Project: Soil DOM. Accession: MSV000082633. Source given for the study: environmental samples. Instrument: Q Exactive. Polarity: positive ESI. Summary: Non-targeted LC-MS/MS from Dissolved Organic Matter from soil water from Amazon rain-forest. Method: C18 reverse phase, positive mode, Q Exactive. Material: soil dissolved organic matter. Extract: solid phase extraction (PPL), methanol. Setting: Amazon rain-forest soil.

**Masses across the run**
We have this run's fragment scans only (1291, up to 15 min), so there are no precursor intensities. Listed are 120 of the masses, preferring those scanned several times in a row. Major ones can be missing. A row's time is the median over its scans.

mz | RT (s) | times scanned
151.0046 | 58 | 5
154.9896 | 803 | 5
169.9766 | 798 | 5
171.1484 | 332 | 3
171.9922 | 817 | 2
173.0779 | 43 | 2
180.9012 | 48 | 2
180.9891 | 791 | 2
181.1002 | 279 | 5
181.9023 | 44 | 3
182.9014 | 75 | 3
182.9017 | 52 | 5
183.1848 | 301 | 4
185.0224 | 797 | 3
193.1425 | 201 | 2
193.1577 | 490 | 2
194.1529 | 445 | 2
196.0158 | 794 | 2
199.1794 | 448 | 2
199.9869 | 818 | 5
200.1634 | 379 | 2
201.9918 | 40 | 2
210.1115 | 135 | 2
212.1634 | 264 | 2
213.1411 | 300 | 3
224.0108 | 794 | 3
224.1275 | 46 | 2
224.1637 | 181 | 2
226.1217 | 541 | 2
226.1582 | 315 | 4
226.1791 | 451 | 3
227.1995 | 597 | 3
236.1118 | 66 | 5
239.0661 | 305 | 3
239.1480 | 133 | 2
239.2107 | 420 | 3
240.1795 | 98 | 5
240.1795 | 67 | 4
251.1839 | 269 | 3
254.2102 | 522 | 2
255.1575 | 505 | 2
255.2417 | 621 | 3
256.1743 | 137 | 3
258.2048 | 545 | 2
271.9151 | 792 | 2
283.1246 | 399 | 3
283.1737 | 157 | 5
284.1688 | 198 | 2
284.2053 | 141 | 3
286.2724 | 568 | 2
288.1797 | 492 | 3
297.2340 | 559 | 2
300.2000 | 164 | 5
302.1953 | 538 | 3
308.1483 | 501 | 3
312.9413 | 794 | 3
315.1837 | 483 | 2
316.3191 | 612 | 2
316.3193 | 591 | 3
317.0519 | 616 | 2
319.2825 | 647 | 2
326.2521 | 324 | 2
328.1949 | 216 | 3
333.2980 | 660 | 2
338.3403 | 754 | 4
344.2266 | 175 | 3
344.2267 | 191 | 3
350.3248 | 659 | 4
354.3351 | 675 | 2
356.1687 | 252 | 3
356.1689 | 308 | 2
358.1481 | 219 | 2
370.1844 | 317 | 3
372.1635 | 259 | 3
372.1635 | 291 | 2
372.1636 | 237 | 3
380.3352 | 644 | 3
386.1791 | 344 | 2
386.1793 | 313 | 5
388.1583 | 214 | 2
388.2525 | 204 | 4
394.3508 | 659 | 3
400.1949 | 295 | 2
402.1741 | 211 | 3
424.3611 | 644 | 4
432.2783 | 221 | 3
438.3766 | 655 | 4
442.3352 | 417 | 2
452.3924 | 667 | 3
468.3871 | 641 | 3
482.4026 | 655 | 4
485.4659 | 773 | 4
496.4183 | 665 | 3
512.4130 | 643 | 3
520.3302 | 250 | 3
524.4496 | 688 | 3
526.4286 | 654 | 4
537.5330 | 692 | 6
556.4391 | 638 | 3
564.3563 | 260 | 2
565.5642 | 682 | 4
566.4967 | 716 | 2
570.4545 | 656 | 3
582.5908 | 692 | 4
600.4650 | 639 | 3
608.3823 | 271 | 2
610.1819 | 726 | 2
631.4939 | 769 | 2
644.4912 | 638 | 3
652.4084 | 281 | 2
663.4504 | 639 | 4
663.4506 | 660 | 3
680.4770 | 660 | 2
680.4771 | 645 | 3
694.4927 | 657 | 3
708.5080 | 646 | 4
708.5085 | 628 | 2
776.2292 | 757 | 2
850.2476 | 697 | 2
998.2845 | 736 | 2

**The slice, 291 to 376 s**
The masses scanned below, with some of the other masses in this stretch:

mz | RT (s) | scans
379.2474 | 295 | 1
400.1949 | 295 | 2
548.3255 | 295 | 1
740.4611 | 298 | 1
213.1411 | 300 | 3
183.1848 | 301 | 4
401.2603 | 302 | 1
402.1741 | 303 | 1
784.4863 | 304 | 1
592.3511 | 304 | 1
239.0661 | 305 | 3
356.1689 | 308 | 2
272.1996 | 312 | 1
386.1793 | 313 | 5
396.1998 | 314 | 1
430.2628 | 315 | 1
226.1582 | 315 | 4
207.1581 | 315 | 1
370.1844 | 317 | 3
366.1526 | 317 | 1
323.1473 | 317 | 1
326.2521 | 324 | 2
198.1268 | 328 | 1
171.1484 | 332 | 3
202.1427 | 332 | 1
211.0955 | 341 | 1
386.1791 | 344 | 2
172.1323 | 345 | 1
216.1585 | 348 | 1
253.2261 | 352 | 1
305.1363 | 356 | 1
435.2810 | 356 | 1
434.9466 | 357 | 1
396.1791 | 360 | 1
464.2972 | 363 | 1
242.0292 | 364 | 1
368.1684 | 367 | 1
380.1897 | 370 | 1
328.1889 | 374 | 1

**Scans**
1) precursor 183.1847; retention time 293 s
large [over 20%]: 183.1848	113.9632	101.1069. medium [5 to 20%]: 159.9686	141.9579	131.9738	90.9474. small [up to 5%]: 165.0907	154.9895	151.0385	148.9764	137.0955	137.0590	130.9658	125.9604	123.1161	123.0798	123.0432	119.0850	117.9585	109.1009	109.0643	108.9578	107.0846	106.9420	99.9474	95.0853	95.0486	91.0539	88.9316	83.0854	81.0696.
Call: Best ion formula, uncertain: C11H23N2+. This scan alone may not settle the call.

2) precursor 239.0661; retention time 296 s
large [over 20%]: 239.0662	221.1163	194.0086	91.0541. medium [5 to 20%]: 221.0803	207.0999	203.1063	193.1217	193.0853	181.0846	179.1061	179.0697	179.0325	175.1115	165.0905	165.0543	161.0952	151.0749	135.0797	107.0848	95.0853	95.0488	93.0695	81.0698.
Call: C11H15N2S2+; most likely C11H14N2S2 as [M+H]+. No structure assigned. This scan alone may not settle the call. Estimated probability 0.74.
Fragment ions: 239.0662 C11H15N2S2+ precursor; 194.0086 C9H8NS2+; 107.0848 C8H11+; 95.0853 C7H11+; 93.0695 C7H9+; 91.0541 C7H7+; 81.0698 C6H9+

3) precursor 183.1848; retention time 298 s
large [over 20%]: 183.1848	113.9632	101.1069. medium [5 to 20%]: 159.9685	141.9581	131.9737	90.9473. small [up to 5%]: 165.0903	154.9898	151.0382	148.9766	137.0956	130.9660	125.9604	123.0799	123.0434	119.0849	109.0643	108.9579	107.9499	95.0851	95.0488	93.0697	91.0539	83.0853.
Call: Best ion formula, uncertain: C11H23N2+. This scan alone may not settle the call.

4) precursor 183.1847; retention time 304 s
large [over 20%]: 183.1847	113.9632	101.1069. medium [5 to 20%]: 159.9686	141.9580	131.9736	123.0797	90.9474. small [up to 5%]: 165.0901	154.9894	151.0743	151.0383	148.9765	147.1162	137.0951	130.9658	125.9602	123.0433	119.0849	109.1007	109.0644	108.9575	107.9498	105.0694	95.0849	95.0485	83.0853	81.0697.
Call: Best ion formula, uncertain: C11H23N2+. This scan alone may not settle the call.

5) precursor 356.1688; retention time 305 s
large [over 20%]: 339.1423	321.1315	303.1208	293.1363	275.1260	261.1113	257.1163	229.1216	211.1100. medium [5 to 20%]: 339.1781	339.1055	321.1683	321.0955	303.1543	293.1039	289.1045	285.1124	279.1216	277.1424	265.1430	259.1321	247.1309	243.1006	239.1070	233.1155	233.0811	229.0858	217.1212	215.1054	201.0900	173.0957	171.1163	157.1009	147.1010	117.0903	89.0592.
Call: C17H26NO7+; most likely C17H22O7 as [M+NH4]+. No structure assigned. Estimated probability 0.95.
Fragment ions: 339.1423 C17H23O7+; 321.1315 C17H21O6+; 303.1208 C17H19O5+; 293.1363 C16H21O5+; 279.1216 C15H19O5+; 277.1424 C16H21O4+; 275.1260 C16H19O4+; 265.1430 C15H21O4+; 261.1113 C15H17O4+; 259.1321 C16H19O3+; 257.1163 C16H17O3+; 247.1309 C15H19O3+; 243.1006 C15H15O3+; 233.1155 C14H17O3+; 229.1216 C15H17O2+; 229.0858 C14H13O3+; 217.1212 C14H17O2+; 215.1054 C14H15O2+; 211.1100 C15H15O+; 173.0957 C12H13O+; 171.1163 C13H15+; 157.1009 C12H13+; 147.1010 C7H15O3+; 117.0903 C6H13O2+; 89.0592 C4H9O2+

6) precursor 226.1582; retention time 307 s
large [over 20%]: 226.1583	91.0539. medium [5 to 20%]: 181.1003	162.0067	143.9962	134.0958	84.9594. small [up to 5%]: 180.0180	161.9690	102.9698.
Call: The ion is C16H20N+. Estimated probability 1.00. Class: Benzene and substituted derivatives.
Fragment ions: 226.1583 C16H20N+ precursor; 181.1003 C14H13+; 134.0958 C9H12N+; 91.0539 C7H7+

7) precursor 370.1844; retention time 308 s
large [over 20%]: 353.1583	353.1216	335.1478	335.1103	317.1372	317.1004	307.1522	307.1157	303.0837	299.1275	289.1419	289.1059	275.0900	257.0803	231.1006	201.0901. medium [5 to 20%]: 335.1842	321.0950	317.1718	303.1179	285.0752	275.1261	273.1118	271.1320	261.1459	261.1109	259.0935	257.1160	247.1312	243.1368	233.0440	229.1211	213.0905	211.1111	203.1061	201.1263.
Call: C18H28NO7+; most likely C18H24O7 as [M+NH4]+. No structure assigned. Estimated probability 0.95.
Fragment ions: 353.1583 C18H25O7+; 335.1478 C18H23O6+; 317.1372 C18H21O5+; 307.1522 C17H23O5+; 307.1157 C16H19O6+; 299.1275 C18H19O4+; 289.1419 C17H21O4+; 289.1059 C16H17O5+; 275.1261 C16H19O4+; 275.0900 C15H15O5+; 273.1118 C16H17O4+; 271.1320 C17H19O3+; 261.1109 C15H17O4+; 257.1160 C16H17O3+; 257.0803 C15H13O4+; 247.1312 C15H19O3+; 243.1368 C16H19O2+; 229.1211 C15H17O2+; 211.1111 C15H15O+; 203.1061 C13H15O2+; 201.1263 C14H17O+; 201.0901 C13H13O2+

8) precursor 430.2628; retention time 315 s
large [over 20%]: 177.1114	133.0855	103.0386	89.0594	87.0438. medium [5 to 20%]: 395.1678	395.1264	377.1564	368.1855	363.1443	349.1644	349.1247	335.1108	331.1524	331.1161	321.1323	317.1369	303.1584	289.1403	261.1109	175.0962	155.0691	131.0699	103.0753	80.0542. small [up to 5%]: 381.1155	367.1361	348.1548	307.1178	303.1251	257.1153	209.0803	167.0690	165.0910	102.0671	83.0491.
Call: C18H40NO10+; most likely C18H36O10 as [M+NH4]+. No structure assigned. Estimated probability 0.91.
Fragment ions: 209.0803 C11H13O4+; 177.1114 C8H17O4+; 175.0962 C8H15O4+; 167.0690 C9H11O3+; 165.0910 C10H13O2+; 155.0691 C8H11O3+; 133.0855 C6H13O3+; 131.0699 C6H11O3+; 103.0753 C5H11O2+; 103.0386 C4H7O3+; 89.0594 C4H9O2+; 87.0438 C4H7O2+; 83.0491 C5H7O+

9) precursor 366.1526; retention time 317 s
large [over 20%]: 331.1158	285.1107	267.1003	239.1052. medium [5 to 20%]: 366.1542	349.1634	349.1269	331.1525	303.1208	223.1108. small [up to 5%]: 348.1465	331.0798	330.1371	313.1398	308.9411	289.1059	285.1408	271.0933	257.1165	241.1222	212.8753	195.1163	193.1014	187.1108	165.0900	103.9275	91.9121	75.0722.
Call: C18H24NO7+; most likely C18H20O7 as [M+NH4]+. No structure assigned. Estimated probability 0.99.
Fragment ions: 366.1542 C18H24NO7+ precursor; 349.1269 C18H21O7+; 331.1158 C18H19O6+; 303.1208 C17H19O5+; 285.1107 C17H17O4+; 267.1003 C17H15O3+; 239.1052 C16H15O2+; 223.1108 C16H15O+; 195.1163 C15H15+

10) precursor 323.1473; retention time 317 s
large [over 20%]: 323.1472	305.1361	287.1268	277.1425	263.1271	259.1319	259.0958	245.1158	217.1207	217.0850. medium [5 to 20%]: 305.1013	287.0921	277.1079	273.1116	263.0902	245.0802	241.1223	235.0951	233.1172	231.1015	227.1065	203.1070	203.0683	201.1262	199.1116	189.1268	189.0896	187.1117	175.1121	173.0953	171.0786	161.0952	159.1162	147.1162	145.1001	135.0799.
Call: The ion is C17H23O6+. This scan alone may not settle the call. Estimated probability 0.97.
Fragment ions: 323.1472 C17H23O6+ precursor; 305.1361 C17H21O5+; 287.1268 C17H19O4+; 277.1425 C16H21O4+; 273.1116 C16H17O4+; 263.1271 C15H19O4+; 263.0902 C14H15O5+; 259.1319 C16H19O3+; 259.0958 C15H15O4+; 245.1158 C15H17O3+; 245.0802 C14H13O4+; 235.0951 C13H15O4+; 233.1172 C14H17O3+; 231.1015 C14H15O3+; 227.1065 C15H15O2+; 217.1207 C14H17O2+; 217.0850 C13H13O3+; 201.1262 C14H17O+; 199.1116 C14H15O+; 189.1268 C13H17O+; 189.0896 C12H13O2+; 187.1117 C13H15O+; 173.0953 C12H13O+; 161.0952 C11H13O+; 159.1162 C12H15+; 147.1162 C11H15+; 145.1001 C11H13+; 135.0799 C9H11O+

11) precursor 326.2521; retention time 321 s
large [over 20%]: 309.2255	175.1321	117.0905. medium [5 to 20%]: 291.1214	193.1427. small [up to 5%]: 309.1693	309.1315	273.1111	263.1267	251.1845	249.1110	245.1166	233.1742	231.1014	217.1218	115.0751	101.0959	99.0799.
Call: C15H36NO6+; most likely C15H32O6 as [M+NH4]+. No structure assigned. Estimated probability 0.99.
Fragment ions: 309.2255 C15H33O6+; 251.1845 C12H27O5+; 233.1742 C12H25O4+; 193.1427 C9H21O4+; 175.1321 C9H19O3+; 117.0905 C6H13O2+; 99.0799 C6H11O+

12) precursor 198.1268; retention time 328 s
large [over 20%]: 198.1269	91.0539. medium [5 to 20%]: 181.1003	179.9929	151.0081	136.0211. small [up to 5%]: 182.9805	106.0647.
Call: The ion is C14H16N+. Estimated probability 1.00.
Fragment ions: 198.1269 C14H16N+ precursor; 181.1003 C14H13+; 106.0647 C7H8N+; 91.0539 C7H7+

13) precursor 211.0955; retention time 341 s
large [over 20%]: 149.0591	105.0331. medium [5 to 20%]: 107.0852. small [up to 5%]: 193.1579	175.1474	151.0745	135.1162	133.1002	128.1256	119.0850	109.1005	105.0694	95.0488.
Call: C11H15O4+; most likely C11H14O4 as [M+H]+. No structure assigned. Estimated probability 0.96.
Chance of each structure for C11H14O4 [M+H]+: 2-(2-Hydroxyethoxy)ethyl benzoate, O=C(OCCOCCO)c1ccccc1: 37%; none of these: 63%
Fragment ions: 149.0591 C9H9O2+; 107.0852 C8H11+; 105.0331 C7H5O+

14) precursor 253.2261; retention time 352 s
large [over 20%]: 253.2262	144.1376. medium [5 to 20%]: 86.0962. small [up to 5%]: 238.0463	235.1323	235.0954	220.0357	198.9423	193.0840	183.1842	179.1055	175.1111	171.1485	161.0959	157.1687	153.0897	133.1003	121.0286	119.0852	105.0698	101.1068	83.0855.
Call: The ion is C15H29N2O+. Estimated probability 0.92.
Fragment ions: 253.2262 C15H29N2O+ precursor; 183.1842 C11H23N2+; 171.1485 C9H19N2O+; 144.1376 C8H18NO+; 101.1068 C5H13N2+; 86.0962 C5H12N+

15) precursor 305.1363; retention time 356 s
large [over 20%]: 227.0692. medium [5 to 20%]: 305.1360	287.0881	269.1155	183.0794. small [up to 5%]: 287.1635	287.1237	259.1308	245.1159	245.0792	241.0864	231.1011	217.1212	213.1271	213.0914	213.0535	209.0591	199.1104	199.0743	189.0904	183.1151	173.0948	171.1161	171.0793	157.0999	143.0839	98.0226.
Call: Level 4: C17H20O5 | [M+H]+.
Fragment ions: 305.1360 C17H21O5+ precursor; 269.1155 C17H17O3+; 227.0692 C14H11O3+; 199.0743 C13H11O2+; 183.0794 C13H11O+

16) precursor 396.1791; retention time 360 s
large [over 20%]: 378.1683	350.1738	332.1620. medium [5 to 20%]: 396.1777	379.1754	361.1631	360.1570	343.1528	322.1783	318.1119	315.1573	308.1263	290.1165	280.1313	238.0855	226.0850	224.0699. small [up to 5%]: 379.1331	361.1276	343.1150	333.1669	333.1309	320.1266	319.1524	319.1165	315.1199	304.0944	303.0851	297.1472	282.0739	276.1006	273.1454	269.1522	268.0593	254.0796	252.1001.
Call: Best ion formula, uncertain: C23H26NO5+. Estimated probability 0.51.
Fragment ions: 396.1777 C23H26NO5+ precursor; 378.1683 C23H24NO4+; 360.1570 C23H22NO3+; 350.1738 C22H24NO3+; 343.1528 C20H23O5+; 322.1783 C21H24NO2+; 318.1119 C20H16NO3+; 315.1573 C19H23O4+; 308.1263 C19H18NO3+; 290.1165 C19H16NO2+; 280.1313 C18H18NO2+; 254.0796 C15H12NO3+; 238.0855 C15H12NO2+; 226.0850 C14H12NO2+; 224.0699 C14H10NO2+

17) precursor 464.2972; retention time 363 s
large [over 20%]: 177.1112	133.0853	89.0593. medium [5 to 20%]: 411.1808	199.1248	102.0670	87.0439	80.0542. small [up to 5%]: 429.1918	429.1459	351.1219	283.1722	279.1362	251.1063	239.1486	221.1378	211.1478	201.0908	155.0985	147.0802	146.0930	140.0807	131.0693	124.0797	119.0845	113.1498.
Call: Low-mass fragments fit 133.0853 C6H13O3+, 89.0593 C4H9O2+, 87.0439 C4H7O2+. Commonly read as 133.0853 (polyethylene glycol unit), 89.0593 (polyethylene glycol unit), though other structures fit. Candidate ion formulas, none certain: C26H42NO6+ 0.17. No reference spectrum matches.

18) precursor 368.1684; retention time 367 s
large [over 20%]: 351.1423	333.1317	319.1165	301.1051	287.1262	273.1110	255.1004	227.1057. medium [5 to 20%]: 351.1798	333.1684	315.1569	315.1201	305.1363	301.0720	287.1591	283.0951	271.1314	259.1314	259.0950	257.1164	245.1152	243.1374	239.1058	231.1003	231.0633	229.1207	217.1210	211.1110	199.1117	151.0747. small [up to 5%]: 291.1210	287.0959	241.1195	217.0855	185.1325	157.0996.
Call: The ion is C18H26NO7+. Estimated probability 1.00.
Fragment ions: 351.1423 C18H23O7+; 333.1317 C18H21O6+; 319.1165 C17H19O6+; 305.1363 C17H21O5+; 301.1051 C17H17O5+; 291.1210 C16H19O5+; 287.1262 C17H19O4+; 283.0951 C17H15O4+; 273.1110 C16H17O4+; 271.1314 C17H19O3+; 259.1314 C16H19O3+; 259.0950 C15H15O4+; 257.1164 C16H17O3+; 255.1004 C16H15O3+; 243.1374 C16H19O2+; 239.1058 C16H15O2+; 231.1003 C14H15O3+; 229.1207 C15H17O2+; 227.1057 C15H15O2+; 217.1210 C14H17O2+; 217.0855 C13H13O3+; 211.1110 C15H15O+; 199.1117 C14H15O+; 185.1325 C14H17+; 157.0996 C12H13+; 151.0747 C9H11O2+

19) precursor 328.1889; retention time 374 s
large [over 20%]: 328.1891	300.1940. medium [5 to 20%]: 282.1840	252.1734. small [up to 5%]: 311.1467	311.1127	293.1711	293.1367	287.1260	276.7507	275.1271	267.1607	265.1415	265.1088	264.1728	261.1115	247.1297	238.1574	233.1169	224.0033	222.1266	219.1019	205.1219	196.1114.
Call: The ion is C20H26NO3+. Estimated probability 1.00.
Fragment ions: 328.1891 C20H26NO3+ precursor; 300.1940 C19H26NO2+; 282.1840 C19H24NO+; 267.1607 C18H21NO+•; 264.1728 C19H22N+; 252.1734 C18H22N+; 238.1574 C17H20N+; 233.1169 C14H17O3+; 222.1266 C16H16N+; 205.1219 C13H17O2+; 196.1114 C14H14N+

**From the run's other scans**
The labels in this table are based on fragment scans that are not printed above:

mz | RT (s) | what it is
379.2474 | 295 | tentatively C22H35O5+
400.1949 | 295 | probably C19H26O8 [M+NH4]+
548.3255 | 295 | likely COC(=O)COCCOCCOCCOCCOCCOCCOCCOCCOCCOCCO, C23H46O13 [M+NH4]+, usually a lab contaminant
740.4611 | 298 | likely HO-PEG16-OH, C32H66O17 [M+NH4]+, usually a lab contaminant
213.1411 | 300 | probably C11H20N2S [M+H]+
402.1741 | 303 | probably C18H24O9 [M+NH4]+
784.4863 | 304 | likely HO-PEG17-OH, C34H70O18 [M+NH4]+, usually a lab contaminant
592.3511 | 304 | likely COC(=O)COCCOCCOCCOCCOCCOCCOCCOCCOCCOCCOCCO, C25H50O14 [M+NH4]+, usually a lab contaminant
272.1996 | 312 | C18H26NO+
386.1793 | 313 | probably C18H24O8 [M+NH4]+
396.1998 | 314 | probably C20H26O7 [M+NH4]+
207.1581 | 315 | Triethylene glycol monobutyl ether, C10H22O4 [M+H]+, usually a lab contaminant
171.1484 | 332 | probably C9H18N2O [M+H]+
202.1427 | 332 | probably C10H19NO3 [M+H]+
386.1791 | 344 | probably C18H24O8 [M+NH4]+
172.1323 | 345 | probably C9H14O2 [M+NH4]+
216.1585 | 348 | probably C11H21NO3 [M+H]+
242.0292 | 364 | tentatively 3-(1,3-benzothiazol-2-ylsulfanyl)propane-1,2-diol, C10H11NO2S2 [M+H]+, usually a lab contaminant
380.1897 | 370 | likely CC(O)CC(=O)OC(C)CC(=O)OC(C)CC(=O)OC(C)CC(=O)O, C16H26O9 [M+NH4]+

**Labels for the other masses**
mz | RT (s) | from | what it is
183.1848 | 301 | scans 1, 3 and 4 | tentatively C11H23N2+
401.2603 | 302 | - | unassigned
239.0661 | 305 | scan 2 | probably C11H14N2S2 [M+H]+
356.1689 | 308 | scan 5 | probably C17H22O7 [M+NH4]+
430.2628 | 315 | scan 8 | probably C18H36O10 [M+NH4]+
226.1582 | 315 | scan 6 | C16H20N+
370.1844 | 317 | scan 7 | probably C18H24O7 [M+NH4]+
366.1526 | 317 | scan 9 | probably C18H20O7 [M+NH4]+
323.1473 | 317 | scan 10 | probably C17H23O6+
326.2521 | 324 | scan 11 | probably C15H32O6 [M+NH4]+
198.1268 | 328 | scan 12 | C14H16N+
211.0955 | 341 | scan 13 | probably C11H14O4 [M+H]+
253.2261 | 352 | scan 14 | C15H29N2O+
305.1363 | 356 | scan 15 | probably C17H20O5 [M+H]+
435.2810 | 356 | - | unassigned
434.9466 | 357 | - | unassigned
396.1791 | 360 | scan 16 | tentatively C23H26NO5+
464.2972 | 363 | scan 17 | unassigned
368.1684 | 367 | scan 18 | C18H26NO7+
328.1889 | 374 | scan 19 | C20H26NO3+